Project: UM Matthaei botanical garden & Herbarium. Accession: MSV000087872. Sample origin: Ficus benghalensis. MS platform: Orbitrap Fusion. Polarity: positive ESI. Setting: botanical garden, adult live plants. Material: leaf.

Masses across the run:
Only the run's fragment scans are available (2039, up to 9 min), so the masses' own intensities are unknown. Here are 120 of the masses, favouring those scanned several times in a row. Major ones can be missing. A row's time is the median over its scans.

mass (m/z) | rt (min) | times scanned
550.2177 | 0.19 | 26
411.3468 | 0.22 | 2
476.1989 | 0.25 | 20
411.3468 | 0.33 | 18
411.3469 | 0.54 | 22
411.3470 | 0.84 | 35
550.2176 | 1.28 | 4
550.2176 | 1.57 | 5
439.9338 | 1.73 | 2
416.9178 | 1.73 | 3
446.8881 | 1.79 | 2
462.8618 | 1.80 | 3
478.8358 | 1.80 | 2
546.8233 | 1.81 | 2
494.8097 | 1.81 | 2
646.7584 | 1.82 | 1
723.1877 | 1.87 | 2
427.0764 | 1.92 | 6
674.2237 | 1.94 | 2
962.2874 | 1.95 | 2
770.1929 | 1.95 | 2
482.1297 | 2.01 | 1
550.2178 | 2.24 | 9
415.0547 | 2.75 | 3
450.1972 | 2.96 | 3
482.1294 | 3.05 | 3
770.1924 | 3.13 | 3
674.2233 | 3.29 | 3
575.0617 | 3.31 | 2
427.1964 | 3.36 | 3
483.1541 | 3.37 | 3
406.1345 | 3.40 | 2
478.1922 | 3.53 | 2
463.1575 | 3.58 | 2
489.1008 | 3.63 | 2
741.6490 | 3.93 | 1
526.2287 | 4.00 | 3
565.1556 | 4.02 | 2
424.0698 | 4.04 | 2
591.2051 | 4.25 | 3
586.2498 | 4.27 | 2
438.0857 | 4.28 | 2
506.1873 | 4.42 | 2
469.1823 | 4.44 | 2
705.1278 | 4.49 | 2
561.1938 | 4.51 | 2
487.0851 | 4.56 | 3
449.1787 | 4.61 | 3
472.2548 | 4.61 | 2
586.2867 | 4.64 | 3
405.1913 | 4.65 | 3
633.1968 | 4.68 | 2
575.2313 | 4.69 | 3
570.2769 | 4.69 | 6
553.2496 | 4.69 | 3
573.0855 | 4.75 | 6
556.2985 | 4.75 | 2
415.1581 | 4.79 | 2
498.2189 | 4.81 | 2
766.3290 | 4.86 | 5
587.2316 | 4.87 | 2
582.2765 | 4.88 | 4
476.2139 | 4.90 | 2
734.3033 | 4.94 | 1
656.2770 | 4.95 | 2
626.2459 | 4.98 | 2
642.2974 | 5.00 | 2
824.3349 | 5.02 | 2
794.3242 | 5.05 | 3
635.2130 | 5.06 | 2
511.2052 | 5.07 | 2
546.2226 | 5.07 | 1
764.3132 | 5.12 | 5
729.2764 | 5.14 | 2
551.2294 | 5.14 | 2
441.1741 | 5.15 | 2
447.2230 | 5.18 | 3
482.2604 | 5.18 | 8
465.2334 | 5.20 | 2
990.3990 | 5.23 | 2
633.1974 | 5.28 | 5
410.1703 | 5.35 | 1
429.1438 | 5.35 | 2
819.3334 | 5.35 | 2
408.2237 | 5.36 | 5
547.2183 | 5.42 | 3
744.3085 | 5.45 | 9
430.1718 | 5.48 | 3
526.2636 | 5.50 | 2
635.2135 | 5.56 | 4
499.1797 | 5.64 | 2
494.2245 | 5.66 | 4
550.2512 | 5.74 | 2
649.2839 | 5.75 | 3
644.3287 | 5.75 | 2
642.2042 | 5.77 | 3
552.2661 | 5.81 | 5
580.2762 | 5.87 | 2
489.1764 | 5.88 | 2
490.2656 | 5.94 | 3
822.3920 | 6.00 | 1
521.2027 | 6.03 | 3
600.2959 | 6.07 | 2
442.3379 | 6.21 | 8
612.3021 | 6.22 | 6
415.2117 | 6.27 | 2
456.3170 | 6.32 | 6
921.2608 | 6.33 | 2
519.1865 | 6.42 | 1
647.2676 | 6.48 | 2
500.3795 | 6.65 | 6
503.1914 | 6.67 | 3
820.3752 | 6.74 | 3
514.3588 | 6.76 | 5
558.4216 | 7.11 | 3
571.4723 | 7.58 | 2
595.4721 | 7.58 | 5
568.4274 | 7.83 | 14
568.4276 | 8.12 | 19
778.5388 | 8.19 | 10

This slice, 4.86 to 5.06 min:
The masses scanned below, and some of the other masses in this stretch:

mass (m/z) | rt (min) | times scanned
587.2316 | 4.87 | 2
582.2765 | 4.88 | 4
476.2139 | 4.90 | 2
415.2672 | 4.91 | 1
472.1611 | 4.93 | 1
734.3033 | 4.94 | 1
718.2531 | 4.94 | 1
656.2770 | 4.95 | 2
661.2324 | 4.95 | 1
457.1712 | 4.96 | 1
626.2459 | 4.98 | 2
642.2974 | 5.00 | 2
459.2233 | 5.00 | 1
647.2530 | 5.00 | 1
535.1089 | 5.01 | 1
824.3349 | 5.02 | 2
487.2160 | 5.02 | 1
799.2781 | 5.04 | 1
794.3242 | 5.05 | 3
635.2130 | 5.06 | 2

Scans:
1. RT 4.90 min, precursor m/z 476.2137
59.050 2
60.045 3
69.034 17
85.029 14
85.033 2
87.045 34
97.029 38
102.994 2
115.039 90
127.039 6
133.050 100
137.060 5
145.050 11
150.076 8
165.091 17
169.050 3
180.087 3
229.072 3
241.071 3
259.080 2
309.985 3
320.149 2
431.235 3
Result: Likely formula C21H30O11 ([M+NH4]+, ion C21H34NO11+). Estimated probability 0.99. Likely class: Organooxygen compounds.
Annotated peaks: 69.034: C4H5O+; 85.029: C4H5O2+; 87.045: C4H7O2+; 97.029: C5H5O2+; 115.039: C5H7O3+; 127.039: C6H7O3+; 133.050: C5H9O4+; 137.060: C8H9O2+; 145.050: C6H9O4+; 150.076: C5H12NO4+; 165.091: C10H13O2+
Structure candidates for C21H30O11 [M+NH4]+, most likely first: 50% 2-Methoxy-4-allylphenyl 6-O-apio-furanosyl-glucopyranoside, C=CCc1ccc(OC2OC(COC3OCC(O)(CO)C3O)C(O)C(O)C2O)c(OC)c1; 4% Gein, C=CCc1ccc(OC2OC(COC3OCC(O)C(O)C3O)C(O)C(O)C2O)c(OC)c1; 46% other

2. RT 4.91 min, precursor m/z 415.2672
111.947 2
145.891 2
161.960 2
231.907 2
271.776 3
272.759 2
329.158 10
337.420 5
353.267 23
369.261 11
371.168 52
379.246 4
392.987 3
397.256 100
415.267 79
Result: Precursor loses H2O to 397.256, CH2O2 to 369.261. Formula: undetermined. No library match.

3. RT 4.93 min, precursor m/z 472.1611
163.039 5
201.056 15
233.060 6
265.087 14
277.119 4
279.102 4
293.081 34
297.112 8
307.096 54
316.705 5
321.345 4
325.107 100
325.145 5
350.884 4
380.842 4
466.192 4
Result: Ion formula C24H26NO9+; adduct and structure open. Estimated probability 0.99.
Annotated peaks: 163.039: C9H7O3+; 201.056: C12H9O3+; 233.060: C16H9O2+; 265.087: C17H13O3+; 279.102: C18H15O3+; 293.081: C18H13O4+; 297.112: C18H17O4+; 307.096: C19H15O4+; 325.107: C19H17O5+; 325.145: C20H21O4+

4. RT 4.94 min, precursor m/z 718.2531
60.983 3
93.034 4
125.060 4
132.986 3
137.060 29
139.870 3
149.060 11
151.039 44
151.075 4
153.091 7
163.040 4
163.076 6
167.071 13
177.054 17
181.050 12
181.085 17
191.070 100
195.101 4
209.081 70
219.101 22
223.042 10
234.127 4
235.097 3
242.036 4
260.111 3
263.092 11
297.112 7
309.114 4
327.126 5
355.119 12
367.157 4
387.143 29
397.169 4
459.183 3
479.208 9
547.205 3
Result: Tentative composition C29H45NNaO18+. This ion alone may not settle the call. Estimated probability 0.56.
Annotated peaks: 137.060: C8H9O2+; 149.060: C9H9O2+; 151.039: C8H7O3+; 151.075: C9H11O2+; 153.091: C9H13O2+; 163.076: C10H11O2+; 167.071: C9H11O3+; 177.054: C10H9O3+; 181.050: C9H9O4+; 181.085: C10H13O3+; 191.070: C11H11O3+; 209.081: C11H13O4+; 219.101: C13H15O3+; 223.042: C5H12NaO8+; 263.092: C14H15O5+; 297.112: C18H17O4+; 355.119: C20H19O6+; 387.143: C21H23O7+; 479.208: C28H31O7+

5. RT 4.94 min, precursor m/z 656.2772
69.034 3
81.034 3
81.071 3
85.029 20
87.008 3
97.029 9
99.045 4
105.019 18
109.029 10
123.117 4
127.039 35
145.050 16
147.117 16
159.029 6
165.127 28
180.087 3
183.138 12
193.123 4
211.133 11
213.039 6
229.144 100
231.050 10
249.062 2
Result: Likely formula C27H42O17 ([M+NH4]+, ion C27H46NO17+). Estimated probability 0.98.
Annotated peaks: 85.029: C4H5O2+; 97.029: C5H5O2+; 99.045: C5H7O2+; 105.019: C3H5O4+; 109.029: C6H5O2+; 127.039: C6H7O3+; 145.050: C6H9O4+; 147.117: C11H15+; 159.029: C6H7O5+; 165.127: C11H17O+; 183.138: C11H19O2+; 211.133: C12H19O3+; 213.039: C9H9O6+; 229.144: C12H21O4+; 231.050: C9H11O7+

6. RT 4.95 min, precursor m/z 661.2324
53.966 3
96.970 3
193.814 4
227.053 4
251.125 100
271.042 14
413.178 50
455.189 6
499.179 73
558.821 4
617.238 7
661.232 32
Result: Appears at about the same time as scan 5, and together they fit one molecule, C27H42O17, as [M+NH4]+ there and [M+Na]+ here. The ion is then C27H42NaO17+.
Annotated peaks: 227.053: C8H12NaO6+; 251.125: C12H20NaO4+; 271.042: C9H12NaO8+; 413.178: C18H30NaO9+; 455.189: C20H32NaO10+; 499.179: C21H32NaO12+; 661.232: precursor

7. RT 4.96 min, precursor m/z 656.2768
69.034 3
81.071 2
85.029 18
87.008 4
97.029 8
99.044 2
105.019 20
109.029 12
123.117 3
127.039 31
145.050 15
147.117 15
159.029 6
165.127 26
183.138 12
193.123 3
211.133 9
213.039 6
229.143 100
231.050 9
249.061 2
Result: Likely formula C27H42O17 ([M+NH4]+, ion C27H46NO17+). Estimated probability 0.98.
Annotated peaks: 85.029: C4H5O2+; 87.008: C3H3O3+; 97.029: C5H5O2+; 105.019: C3H5O4+; 109.029: C6H5O2+; 127.039: C6H7O3+; 145.050: C6H9O4+; 147.117: C11H15+; 159.029: C6H7O5+; 165.127: C11H17O+; 183.138: C11H19O2+; 211.133: C12H19O3+; 213.039: C9H9O6+; 229.143: C12H21O4+; 231.050: C9H11O7+

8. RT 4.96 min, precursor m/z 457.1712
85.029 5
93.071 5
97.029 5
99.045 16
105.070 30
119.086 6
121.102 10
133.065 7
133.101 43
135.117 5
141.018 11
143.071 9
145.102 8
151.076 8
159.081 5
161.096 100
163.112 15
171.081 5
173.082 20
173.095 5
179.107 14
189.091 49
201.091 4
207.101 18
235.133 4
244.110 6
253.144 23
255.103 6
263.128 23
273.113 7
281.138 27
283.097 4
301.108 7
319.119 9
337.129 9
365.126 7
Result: Ion formula C21H29O11+; adduct and structure open. Estimated probability 0.96.
Annotated peaks: 85.029: C4H5O2+; 93.071: C7H9+; 97.029: C5H5O2+; 99.045: C5H7O2+; 105.070: C8H9+; 119.086: C9H11+; 121.102: C9H13+; 133.065: C9H9O+; 133.101: C10H13+; 135.117: C10H15+; 141.018: C6H5O4+; 143.071: C7H11O3+; 145.102: C11H13+; 151.076: C9H11O2+; 159.081: C11H11O+; 161.096: C11H13O+; 163.112: C11H15O+; 171.081: C12H11O+; 173.082: C8H13O4+; 173.095: C12H13O+; 179.107: C11H15O2+; 189.091: C12H13O2+; 201.091: C13H13O2+; 207.101: C12H15O3+; 235.133: C14H19O3+; 253.144: C14H21O4+; 263.128: C15H19O4+; 273.113: C16H17O4+; 281.138: C15H21O5+; 337.129: C17H21O7+

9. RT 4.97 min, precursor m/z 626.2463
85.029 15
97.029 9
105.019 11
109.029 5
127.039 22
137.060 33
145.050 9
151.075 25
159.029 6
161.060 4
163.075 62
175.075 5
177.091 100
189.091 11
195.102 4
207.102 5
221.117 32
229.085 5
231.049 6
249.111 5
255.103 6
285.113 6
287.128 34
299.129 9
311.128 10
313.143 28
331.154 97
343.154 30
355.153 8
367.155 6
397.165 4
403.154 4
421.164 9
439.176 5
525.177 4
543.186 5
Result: Likely formula C29H36O14 ([M+NH4]+, ion C29H40NO14+). Estimated probability 0.87.
Annotated peaks: 85.029: C4H5O2+; 97.029: C5H5O2+; 105.019: C3H5O4+; 109.029: C6H5O2+; 127.039: C6H7O3+; 137.060: C8H9O2+; 145.050: C6H9O4+; 151.075: C9H11O2+; 159.029: C6H7O5+; 163.075: C10H11O2+; 175.075: C11H11O2+; 177.091: C11H13O2+; 189.091: C12H13O2+; 195.102: C11H15O3+; 207.102: C12H15O3+; 221.117: C13H17O3+; 229.085: C14H13O3+; 231.049: C9H11O7+; 255.103: C16H15O3+; 285.113: C17H17O4+; 287.128: C17H19O4+; 299.129: C18H19O4+; 311.128: C19H19O4+; 313.143: C19H21O4+; 331.154: C19H23O5+; 343.154: C20H23O5+; 367.155: C22H23O5+; 397.165: C23H25O6+; 543.186: C28H31O11+
Structure candidates for C29H36O14 [M+NH4]+, most likely first: 19% COc1cc(C2Oc3c(OC)cc(CCCO)cc3C2COC2OC(COC(=O)CC(=O)O)C(O)C(O)C2O)ccc1O (in silico); 81% other

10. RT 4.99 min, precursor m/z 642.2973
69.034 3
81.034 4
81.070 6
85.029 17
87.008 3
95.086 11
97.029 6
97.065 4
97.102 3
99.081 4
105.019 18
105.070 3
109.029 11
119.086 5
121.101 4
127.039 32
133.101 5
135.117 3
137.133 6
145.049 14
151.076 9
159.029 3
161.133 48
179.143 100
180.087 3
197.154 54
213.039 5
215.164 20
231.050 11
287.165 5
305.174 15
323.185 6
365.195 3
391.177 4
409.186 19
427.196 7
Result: Likely formula C27H44O16 ([M+NH4]+, ion C27H48NO16+). Estimated probability 0.96.
Annotated peaks: 81.070: C6H9+; 85.029: C4H5O2+; 95.086: C7H11+; 97.029: C5H5O2+; 97.065: C6H9O+; 105.019: C3H5O4+; 109.029: C6H5O2+; 119.086: C9H11+; 121.101: C9H13+; 127.039: C6H7O3+; 133.101: C10H13+; 137.133: C10H17+; 145.049: C6H9O4+; 151.076: C9H11O2+; 161.133: C12H17+; 179.143: C12H19O+; 197.154: C12H21O2+; 213.039: C9H9O6+; 215.164: C12H23O3+; 231.050: C9H11O7+; 287.165: C18H23O3+; 305.174: C18H25O4+; 323.185: C18H27O5+

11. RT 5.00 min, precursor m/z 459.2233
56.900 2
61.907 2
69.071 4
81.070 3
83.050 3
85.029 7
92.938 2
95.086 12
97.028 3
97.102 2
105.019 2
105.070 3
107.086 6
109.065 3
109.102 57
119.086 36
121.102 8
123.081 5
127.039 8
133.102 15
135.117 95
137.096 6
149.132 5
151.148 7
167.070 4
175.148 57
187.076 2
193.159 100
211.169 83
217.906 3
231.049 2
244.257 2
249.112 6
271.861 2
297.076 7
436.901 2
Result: Tentatively CC1=CC(=O)CC(C)(C)C1CCC(C)OC1OC(COC(=O)CC(=O)O)C(O)C(O)C1O or a related isomer (C22H34O10, [M+H]+). Estimated probability 0.70. Likely class: Fatty Acyls.
Annotated peaks: 85.029: C4H5O2+; 95.086: C7H11+; 107.086: C8H11+; 109.102: C8H13+; 119.086: C9H11+; 121.102: C9H13+; 123.081: C8H11O+; 127.039: C6H7O3+; 133.102: C10H13+; 135.117: C10H15+; 137.096: C9H13O+; 149.132: C11H17+; 151.148: C11H19+; 167.070: C9H11O3+; 175.148: C13H19+; 193.159: C13H21O+; 211.169: C13H23O2+; 249.112: C14H17O4+

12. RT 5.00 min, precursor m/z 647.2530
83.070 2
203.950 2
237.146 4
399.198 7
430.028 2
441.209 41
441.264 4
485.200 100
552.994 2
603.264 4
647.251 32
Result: Comes out with scan 10, and the two masses fit one molecule, C27H44O16, as [M+NH4]+ there and [M+Na]+ here. The ion is then C27H44NaO16+.
Annotated peaks: 237.146: C12H22NaO3+; 441.209: C20H34NaO9+; 485.200: C21H34NaO11+; 647.251: precursor

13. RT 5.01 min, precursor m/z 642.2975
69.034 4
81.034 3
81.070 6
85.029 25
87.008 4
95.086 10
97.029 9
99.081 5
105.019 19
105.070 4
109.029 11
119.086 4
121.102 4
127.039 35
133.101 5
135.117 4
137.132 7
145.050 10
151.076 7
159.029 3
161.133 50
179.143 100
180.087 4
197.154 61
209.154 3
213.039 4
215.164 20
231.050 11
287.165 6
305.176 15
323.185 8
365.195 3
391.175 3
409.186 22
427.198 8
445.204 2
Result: Likely formula C27H44O16 ([M+NH4]+, ion C27H48NO16+). Estimated probability 0.95.
Annotated peaks: 69.034: C4H5O+; 81.070: C6H9+; 85.029: C4H5O2+; 87.008: C3H3O3+; 95.086: C7H11+; 97.029: C5H5O2+; 99.081: C6H11O+; 105.019: C3H5O4+; 105.070: C8H9+; 109.029: C6H5O2+; 121.102: C9H13+; 127.039: C6H7O3+; 133.101: C10H13+; 137.132: C10H17+; 145.050: C6H9O4+; 151.076: C9H11O2+; 161.133: C12H17+; 179.143: C12H19O+; 180.087: C6H14NO5+; 197.154: C12H21O2+; 215.164: C12H23O3+; 231.050: C9H11O7+; 287.165: C18H23O3+; 305.176: C18H25O4+; 323.185: C18H27O5+

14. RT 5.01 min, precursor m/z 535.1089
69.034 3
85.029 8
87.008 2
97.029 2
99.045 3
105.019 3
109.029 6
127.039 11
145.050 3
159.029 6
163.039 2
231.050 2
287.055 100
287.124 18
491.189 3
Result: Likely UNII-Y21Y84KXUM, O=C(O)CC(=O)OCC1OC(Oc2c(-c3ccc(O)cc3)oc3cc(O)cc(O)c3c2=O)C(O)C(O)C1O or a close isomer (C24H22O14, [M+H]+). Estimated probability 0.75.
Annotated peaks: 85.029: C4H5O2+; 109.029: C6H5O2+; 127.039: C6H7O3+; 159.029: C6H7O5+; 287.055: C15H11O6+

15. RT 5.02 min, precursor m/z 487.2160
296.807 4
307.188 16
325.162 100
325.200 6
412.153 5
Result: Tentative composition C21H36NaO11+. This scan alone may not settle the call. Estimated probability 0.65.
Annotated peaks: 307.188: C16H28NaO4+; 325.162: C15H26NaO6+

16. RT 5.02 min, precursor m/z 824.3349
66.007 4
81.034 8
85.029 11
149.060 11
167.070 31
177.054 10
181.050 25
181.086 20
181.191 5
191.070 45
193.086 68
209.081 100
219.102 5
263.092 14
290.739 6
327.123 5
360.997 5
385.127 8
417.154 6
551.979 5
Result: Likely formula C39H50O18 ([M+NH4]+, ion C39H54NO18+). Estimated probability 0.94. Likely class: Lignan glycosides.
Annotated peaks: 81.034: C5H5O+; 85.029: C4H5O2+; 149.060: C9H9O2+; 167.070: C9H11O3+; 177.054: C10H9O3+; 181.050: C9H9O4+; 181.086: C10H13O3+; 191.070: C11H11O3+; 193.086: C11H13O3+; 209.081: C11H13O4+; 219.102: C13H15O3+; 263.092: C14H15O5+; 327.123: C19H19O5+; 417.154: C22H25O8+
Structure candidates for C39H50O18 [M+NH4]+, most likely first: 9% COc1cc(C2OCC3C(c4cc(OC)c(OC(CO)C(O)c5cc(OC)c(OC6OC(CO)C(O)C(O)C6O)c(OC)c5)c(OC)c4)OCC23)cc(OC)c1O; 7% COc1cc(C(O)C(CO)Oc2c(OC)cc(C3OCC4C(c5cc(OC)c(OC6OC(CO)C(O)C(O)C6O)c(OC)c5)OCC34)cc2OC)cc(OC)c1O; 84% other

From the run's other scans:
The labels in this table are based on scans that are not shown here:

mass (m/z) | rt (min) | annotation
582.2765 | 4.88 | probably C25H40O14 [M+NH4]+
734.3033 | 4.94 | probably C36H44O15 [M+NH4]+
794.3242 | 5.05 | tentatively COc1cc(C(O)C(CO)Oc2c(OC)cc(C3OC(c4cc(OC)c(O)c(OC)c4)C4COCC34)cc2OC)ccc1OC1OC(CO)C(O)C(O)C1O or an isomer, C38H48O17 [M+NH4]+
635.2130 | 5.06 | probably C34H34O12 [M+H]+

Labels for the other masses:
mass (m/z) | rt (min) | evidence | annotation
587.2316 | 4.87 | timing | probably [M+Na]+ of the molecule that gives 582.2765 (C25H40O14)
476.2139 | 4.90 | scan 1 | probably C21H30O11 [M+NH4]+
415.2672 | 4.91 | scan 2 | no label
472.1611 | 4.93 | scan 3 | C24H26NO9+
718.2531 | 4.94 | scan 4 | tentatively C29H45NNaO18+
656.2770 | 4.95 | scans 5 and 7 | probably C27H42O17 [M+NH4]+
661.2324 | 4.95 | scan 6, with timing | probably [M+Na]+ of the molecule that gives 656.2770 (C27H42O17)
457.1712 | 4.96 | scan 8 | C21H29O11+
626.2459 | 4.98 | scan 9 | probably C29H36O14 [M+NH4]+
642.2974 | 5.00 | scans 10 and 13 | probably C27H44O16 [M+NH4]+
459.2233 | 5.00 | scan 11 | tentatively CC1=CC(=O)CC(C)(C)C1CCC(C)OC1OC(COC(=O)CC(=O)O)C(O)C(O)C1O or an isomer, C22H34O10 [M+H]+
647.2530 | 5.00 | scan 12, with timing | probably [M+Na]+ of the molecule that gives 642.2974 (C27H44O16)
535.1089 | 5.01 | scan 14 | likely UNII-Y21Y84KXUM or an isomer, C24H22O14 [M+H]+
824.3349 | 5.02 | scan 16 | probably C39H50O18 [M+NH4]+
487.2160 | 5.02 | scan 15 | tentatively C21H36NaO11+
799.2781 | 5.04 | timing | probably [M+Na]+ of the molecule that gives 794.3242 (C38H48O17)

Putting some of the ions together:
- At 4.88 min, 2 masses probably come from one molecule, C25H40O14: 582.2765 [M+NH4]+ and 587.2316 [M+Na]+.
- At 4.95 min, 2 masses probably come from one molecule, C27H42O17: 656.2770 [M+NH4]+ and 661.2324 [M+Na]+.
- At 5.00 min, 2 masses probably come from one molecule, C27H44O16: 642.2974 [M+NH4]+ and 647.2530 [M+Na]+.
- At 5.05 min, 2 masses probably come from one molecule, tentatively COc1cc(C(O)C(CO)Oc2c(OC)cc(C3OC(c4cc(OC)c(O)c(OC)c4)C4COCC34)cc2OC)ccc1OC1OC(CO)C(O)C(O)C1O or an isomer (C38H48O17): 794.3242 [M+NH4]+ and 799.2781 [M+Na]+.